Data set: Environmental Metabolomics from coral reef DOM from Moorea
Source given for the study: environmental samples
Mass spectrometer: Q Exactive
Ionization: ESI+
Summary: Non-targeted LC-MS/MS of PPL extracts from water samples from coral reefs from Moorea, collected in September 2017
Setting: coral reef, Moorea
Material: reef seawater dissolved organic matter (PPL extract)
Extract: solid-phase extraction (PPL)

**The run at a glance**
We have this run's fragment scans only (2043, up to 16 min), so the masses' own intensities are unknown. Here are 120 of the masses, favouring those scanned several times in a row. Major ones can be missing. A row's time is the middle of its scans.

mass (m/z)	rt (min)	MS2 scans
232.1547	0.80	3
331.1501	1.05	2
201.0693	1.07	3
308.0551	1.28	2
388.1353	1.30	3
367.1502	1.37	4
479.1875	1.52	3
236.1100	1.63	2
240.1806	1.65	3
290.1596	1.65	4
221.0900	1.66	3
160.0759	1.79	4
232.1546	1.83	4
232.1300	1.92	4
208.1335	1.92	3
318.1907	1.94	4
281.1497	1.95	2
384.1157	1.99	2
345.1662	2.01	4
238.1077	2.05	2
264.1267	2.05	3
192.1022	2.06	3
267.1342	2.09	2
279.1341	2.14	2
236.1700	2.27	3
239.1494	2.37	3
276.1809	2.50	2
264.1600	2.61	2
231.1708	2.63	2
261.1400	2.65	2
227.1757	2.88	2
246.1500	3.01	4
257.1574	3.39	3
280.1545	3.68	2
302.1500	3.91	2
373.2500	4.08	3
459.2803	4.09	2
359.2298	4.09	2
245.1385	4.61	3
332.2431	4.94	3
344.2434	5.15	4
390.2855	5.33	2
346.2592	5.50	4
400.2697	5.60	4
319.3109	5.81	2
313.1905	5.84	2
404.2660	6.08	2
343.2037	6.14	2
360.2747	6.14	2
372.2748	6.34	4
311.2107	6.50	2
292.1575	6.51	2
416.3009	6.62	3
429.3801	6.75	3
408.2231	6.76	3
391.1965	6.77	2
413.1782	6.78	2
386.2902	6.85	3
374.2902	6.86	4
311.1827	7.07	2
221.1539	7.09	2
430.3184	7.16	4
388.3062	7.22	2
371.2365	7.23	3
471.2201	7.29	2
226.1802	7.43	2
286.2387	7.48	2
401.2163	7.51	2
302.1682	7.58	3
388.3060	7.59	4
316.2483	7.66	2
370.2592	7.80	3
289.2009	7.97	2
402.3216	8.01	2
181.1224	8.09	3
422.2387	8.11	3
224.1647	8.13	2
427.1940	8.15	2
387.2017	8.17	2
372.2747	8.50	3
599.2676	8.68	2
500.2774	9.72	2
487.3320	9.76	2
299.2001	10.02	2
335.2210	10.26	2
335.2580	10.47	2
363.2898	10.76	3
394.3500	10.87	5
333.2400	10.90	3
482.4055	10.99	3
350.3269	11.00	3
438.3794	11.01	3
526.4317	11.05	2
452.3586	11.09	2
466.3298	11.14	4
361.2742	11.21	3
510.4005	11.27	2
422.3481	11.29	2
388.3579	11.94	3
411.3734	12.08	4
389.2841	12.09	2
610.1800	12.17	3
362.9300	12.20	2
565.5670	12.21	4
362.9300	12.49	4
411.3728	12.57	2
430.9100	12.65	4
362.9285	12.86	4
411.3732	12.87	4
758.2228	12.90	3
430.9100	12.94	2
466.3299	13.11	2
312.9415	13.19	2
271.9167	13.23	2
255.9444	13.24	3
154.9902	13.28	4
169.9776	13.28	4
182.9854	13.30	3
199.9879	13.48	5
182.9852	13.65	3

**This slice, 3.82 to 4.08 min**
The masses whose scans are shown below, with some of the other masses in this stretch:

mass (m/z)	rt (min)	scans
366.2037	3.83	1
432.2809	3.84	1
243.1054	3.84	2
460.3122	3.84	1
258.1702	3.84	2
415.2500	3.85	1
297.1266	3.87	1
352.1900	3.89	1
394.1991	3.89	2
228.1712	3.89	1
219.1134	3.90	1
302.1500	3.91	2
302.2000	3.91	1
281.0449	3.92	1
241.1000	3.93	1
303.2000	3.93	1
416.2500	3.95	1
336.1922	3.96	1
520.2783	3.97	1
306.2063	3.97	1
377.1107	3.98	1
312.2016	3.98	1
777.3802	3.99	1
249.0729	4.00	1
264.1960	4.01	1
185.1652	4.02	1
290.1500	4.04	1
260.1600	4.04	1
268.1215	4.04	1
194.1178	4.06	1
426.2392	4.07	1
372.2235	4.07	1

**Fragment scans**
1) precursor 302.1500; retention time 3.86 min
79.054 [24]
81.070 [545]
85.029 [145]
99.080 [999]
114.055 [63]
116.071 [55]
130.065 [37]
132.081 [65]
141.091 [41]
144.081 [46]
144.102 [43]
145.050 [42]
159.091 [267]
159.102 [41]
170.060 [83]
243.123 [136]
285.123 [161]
[M+H]+ of C16H19N3O3; probably trp-pro, NC(Cc1c[nH]c2ccccc12)C(=O)N1CCCC1C(=O)O or a near isomer. Estimated probability 0.83.
Possible structures for C16H19N3O3 [M+H]+ (probability):
- trp-pro, NC(Cc1c[nH]c2ccccc12)C(=O)N1CCCC1C(=O)O, p=0.38
- other, p=0.62
Peaks:
- m/z 81.070 C6H9+
- m/z 85.029 C4H5O2+
- m/z 99.080 C6H11O+
- m/z 114.055 C5H8NO2+
- m/z 116.071 C5H10NO2+
- m/z 132.081 C9H10N+
- m/z 141.091 C8H13O2+
- m/z 144.081 C10H10N+
- m/z 144.102 C7H14NO2+
- m/z 159.091 C10H11N2+
- m/z 159.102 C8H15O3+
- m/z 170.060 C11H8NO+
- m/z 285.123 C16H17N2O3+

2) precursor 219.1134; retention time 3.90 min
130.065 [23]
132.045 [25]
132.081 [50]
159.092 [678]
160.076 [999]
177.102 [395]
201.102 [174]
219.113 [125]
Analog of C5:0 Serotonin (CCCCC(=O)NCCc1c[nH]c2ccc(O)cc12); mass difference -42.0470, -C3H6. So [M+H]+ of C12H14N2O2.
Peaks:
- m/z 132.045 C8H6NO+
- m/z 132.081 C9H10N+
- m/z 159.092 C10H11N2+
- m/z 160.076 C10H10NO+
- m/z 177.102 C10H13N2O+
- m/z 201.102 C12H13N2O+
- m/z 219.113 C12H15N2O2+ (precursor)

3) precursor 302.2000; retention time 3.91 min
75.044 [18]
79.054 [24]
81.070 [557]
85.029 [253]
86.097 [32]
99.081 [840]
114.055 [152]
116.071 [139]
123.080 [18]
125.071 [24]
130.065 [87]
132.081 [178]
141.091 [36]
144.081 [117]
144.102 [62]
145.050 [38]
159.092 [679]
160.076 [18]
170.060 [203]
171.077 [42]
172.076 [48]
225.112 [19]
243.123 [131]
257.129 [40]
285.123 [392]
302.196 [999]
Small ions: 99.081 C6H11O+, 85.029 C4H5O2+, 81.070 C6H9+.

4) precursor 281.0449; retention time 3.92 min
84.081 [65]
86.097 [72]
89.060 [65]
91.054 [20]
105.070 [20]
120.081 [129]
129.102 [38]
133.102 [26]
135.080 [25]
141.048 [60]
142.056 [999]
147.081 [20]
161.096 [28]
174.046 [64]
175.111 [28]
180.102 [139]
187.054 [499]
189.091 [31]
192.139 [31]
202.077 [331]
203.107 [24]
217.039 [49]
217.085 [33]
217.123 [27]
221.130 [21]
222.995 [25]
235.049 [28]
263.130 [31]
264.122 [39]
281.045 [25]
Small ions: 120.081 C8H10N+, 89.060 C4H9O2+, 86.097 C5H12N+, 84.081 C5H10N+.

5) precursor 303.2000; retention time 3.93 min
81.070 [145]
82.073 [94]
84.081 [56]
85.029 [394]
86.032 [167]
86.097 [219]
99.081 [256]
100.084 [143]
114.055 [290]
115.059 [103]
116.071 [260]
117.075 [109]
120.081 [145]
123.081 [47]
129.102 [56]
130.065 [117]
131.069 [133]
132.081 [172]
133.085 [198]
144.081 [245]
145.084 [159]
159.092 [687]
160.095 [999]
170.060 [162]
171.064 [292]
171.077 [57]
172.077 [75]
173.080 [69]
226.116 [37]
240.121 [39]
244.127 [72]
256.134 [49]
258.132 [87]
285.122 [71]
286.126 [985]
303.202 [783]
Small ions: 99.081 C6H11O+, 86.097 C5H12N+, 85.029 C4H5O2+, 84.081 C5H10N+, 81.070 C6H9+.

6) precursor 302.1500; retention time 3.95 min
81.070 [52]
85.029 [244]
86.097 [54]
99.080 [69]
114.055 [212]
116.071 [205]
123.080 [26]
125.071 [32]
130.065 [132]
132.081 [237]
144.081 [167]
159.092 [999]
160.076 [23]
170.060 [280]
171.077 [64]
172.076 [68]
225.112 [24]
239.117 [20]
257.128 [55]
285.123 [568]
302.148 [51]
Formula C16H19N3O3, ion [M+H]+. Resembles trp-pro (c12ccccc1[nH]cc2CC(N)C(=O)N1CCCC1C(=O)O) but not peak for peak; possibly an isomer.
Peaks:
- m/z 132.081 C9H10N+
- m/z 144.081 C10H10N+
- m/z 159.092 C10H11N2+
- m/z 170.060 C11H8NO+
- m/z 257.128 C15H17N2O2+
- m/z 285.123 C16H17N2O3+
- m/z 302.148 C16H20N3O3+ (precursor)

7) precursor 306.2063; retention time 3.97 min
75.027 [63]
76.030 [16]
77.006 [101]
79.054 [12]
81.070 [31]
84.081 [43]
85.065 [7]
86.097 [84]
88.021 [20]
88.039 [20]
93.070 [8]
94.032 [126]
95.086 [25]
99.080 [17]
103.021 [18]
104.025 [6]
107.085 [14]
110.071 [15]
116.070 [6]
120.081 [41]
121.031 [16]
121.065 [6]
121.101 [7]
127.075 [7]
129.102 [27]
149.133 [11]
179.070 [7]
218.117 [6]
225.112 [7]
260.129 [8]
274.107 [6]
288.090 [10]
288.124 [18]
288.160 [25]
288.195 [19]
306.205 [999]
Tentative composition C18H28NO3+.

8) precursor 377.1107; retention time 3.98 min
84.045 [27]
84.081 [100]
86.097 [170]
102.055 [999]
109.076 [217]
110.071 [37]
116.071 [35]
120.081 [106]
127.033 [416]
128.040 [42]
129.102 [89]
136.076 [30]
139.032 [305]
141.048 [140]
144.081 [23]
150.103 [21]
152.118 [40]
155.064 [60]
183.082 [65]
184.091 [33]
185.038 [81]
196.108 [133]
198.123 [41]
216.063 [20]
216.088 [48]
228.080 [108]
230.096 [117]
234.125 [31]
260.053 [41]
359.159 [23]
Candidate ion formulas, none certain: C17H21N4O2S2+, score 0.54. Top candidate: [M+H]+ of C17H20N4O2S2. Assuming C17H21N4O2S2+: peaks explained: 260.053 C9H14N3O2S2+, 230.096 C9H16N3O2S+, 228.080 C9H14N3O2S+, 198.123 C9H16N3O2+, 196.108 C9H14N3O2+, 155.064 C7H11N2S+, 141.048 C6H9N2S+, 139.032 C6H7N2S+, 129.102 C6H13N2O+, 127.033 C5H7N2S+, 120.081 C8H10N+, 109.076 C6H9N2+, 102.055 C4H8NO2+, 86.097 C5H12N+, 84.081 C5H10N+.

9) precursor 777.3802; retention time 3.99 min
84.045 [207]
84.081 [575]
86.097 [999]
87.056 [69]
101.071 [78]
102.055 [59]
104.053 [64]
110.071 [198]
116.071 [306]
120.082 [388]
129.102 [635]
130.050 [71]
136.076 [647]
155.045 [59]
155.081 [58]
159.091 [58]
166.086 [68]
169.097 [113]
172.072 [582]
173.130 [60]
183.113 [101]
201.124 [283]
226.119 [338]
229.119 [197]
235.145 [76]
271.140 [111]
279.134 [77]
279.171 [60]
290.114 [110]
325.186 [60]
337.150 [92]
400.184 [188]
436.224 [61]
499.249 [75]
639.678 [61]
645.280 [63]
Small ions: 172.072 C6H10N3O3+, 169.097 C8H13N2O2+, 159.091 C10H11N2+, 155.045 C6H7N2O3+, 136.076 C8H10NO+, 130.050 C5H8NO3+, 129.102 C6H13N2O+, 120.082 C8H10N+, 116.071 C5H10NO2+, 110.071 C5H8N3+, 102.055 C4H8NO2+, 101.071 C4H9N2O+, 87.056 C3H7N2O+, 86.097 C5H12N+, 84.081 C5H10N+, 84.045 C4H6NO+.

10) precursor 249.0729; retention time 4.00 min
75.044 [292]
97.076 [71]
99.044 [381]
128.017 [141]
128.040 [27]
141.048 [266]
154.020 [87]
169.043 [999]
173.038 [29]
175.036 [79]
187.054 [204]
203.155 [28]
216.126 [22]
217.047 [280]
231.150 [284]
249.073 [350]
Losses from the precursor: CH4O to 217.047. Small ions: 99.044 C5H7O2+, 97.076 C5H9N2+, 75.044 C3H7O2+. Candidate ion formulas, none certain: C9H17N2O2S2+, score 0.49.

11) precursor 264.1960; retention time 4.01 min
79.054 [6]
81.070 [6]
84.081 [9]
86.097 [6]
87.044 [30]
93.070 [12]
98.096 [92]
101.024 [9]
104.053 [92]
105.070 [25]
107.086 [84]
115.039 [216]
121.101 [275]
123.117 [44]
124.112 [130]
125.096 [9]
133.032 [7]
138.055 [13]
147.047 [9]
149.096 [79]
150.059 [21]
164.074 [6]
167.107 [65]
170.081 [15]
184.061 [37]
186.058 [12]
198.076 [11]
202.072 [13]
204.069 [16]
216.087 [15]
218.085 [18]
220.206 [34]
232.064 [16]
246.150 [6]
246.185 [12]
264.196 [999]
C16H26NO2+; most likely C16H25NO2 as [M+H]+. No structure assigned. Estimated probability 0.77.
Peaks:
- m/z 87.044 C4H7O2+
- m/z 93.070 C7H9+
- m/z 98.096 C6H12N+
- m/z 105.070 C8H9+
- m/z 107.086 C8H11+
- m/z 121.101 C9H13+
- m/z 123.117 C9H15+
- m/z 124.112 C8H14N+
- m/z 138.055 C7H8NO2+
- m/z 149.096 C10H13O+
- m/z 167.107 C10H15O2+
- m/z 220.206 C15H26N+
- m/z 246.185 C16H24NO+
- m/z 264.196 C16H26NO2+ (precursor)

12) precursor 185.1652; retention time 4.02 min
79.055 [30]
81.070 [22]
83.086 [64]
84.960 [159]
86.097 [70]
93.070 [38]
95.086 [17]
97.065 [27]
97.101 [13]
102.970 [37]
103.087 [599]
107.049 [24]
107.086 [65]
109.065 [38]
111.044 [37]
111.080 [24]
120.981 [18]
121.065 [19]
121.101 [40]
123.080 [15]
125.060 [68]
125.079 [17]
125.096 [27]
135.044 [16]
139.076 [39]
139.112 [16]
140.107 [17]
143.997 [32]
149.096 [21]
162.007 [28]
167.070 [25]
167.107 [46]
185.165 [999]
Composition C10H21N2O+; not identified further. Estimated probability 0.91.
Peaks:
- m/z 79.055 C6H7+
- m/z 83.086 C6H11+
- m/z 86.097 C5H12N+
- m/z 93.070 C7H9+
- m/z 97.065 C6H9O+
- m/z 103.087 C4H11N2O+
- m/z 107.086 C8H11+
- m/z 111.080 C7H11O+
- m/z 121.101 C9H13+
- m/z 125.096 C8H13O+
- m/z 185.165 C10H21N2O+ (precursor)

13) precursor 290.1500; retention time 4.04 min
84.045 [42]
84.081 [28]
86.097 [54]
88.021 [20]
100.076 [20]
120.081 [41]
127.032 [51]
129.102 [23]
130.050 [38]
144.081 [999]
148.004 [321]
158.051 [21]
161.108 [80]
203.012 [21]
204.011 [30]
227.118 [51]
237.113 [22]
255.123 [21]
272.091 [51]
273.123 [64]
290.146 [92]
C15H20N3O3+; most likely C15H19N3O3 as [M+H]+. No structure assigned. Estimated probability 0.93.
Possible structures for C15H19N3O3 [M+H]+ (probability):
- 2-amino-5-[2-(1H-indol-3-yl)ethylamino]-5-oxopentanoic acid, NC(CCC(=O)NCCc1c[nH]c2ccccc12)C(=O)O (in silico), p=0.21
- other, p=0.79
Peaks:
- m/z 84.045 C4H6NO+
- m/z 86.097 C5H12N+
- m/z 120.081 C8H10N+
- m/z 144.081 C10H10N+
- m/z 161.108 C10H13N2+
- m/z 227.118 C14H15N2O+
- m/z 273.123 C15H17N2O3+

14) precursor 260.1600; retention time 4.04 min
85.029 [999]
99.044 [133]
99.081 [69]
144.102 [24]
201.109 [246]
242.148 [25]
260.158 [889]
Small ions: 99.081 C6H11O+, 99.044 C5H7O2+, 85.029 C4H5O2+.

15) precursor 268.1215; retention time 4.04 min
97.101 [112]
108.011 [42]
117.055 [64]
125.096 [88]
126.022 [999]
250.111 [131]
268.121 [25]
C10H22NO5S+; most likely C10H21NO5S as [M+H]+. No structure assigned. Estimated probability 0.98.
Peaks:
- m/z 97.101 C7H13+
- m/z 108.011 C2H6NO2S+
- m/z 117.055 C5H9O3+
- m/z 125.096 C8H13O+
- m/z 126.022 C2H8NO3S+
- m/z 250.111 C10H20NO4S+
- m/z 268.121 C10H22NO5S+ (precursor)

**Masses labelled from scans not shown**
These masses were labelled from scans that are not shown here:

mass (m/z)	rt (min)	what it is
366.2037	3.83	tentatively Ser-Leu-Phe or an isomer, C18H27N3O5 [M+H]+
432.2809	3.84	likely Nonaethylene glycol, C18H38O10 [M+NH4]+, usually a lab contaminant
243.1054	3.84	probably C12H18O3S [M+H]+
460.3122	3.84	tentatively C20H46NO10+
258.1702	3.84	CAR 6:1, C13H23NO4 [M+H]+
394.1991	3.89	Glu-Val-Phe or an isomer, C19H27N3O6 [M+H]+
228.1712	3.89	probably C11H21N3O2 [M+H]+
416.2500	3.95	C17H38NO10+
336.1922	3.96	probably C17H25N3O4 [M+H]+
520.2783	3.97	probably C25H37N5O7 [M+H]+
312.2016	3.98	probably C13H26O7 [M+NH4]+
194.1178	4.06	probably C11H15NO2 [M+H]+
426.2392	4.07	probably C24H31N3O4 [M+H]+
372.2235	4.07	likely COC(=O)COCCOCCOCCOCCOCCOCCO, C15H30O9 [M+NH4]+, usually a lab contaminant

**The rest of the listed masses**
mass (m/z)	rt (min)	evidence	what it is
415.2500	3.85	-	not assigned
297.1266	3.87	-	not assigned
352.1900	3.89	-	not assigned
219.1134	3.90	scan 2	probably C12H14N2O2 [M+H]+
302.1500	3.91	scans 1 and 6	likely trp-pro or an isomer, C16H19N3O3 [M+H]+
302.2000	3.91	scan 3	not assigned
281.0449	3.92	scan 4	not assigned
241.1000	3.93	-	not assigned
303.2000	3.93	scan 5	not assigned
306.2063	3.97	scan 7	tentatively C18H28NO3+
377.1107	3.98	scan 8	not assigned
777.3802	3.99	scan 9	not assigned
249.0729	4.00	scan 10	not assigned
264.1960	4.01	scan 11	probably C16H25NO2 [M+H]+
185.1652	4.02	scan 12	C10H21N2O+
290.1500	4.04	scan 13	probably C15H19N3O3 [M+H]+
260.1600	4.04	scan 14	not assigned
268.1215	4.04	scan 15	probably C10H21NO5S [M+H]+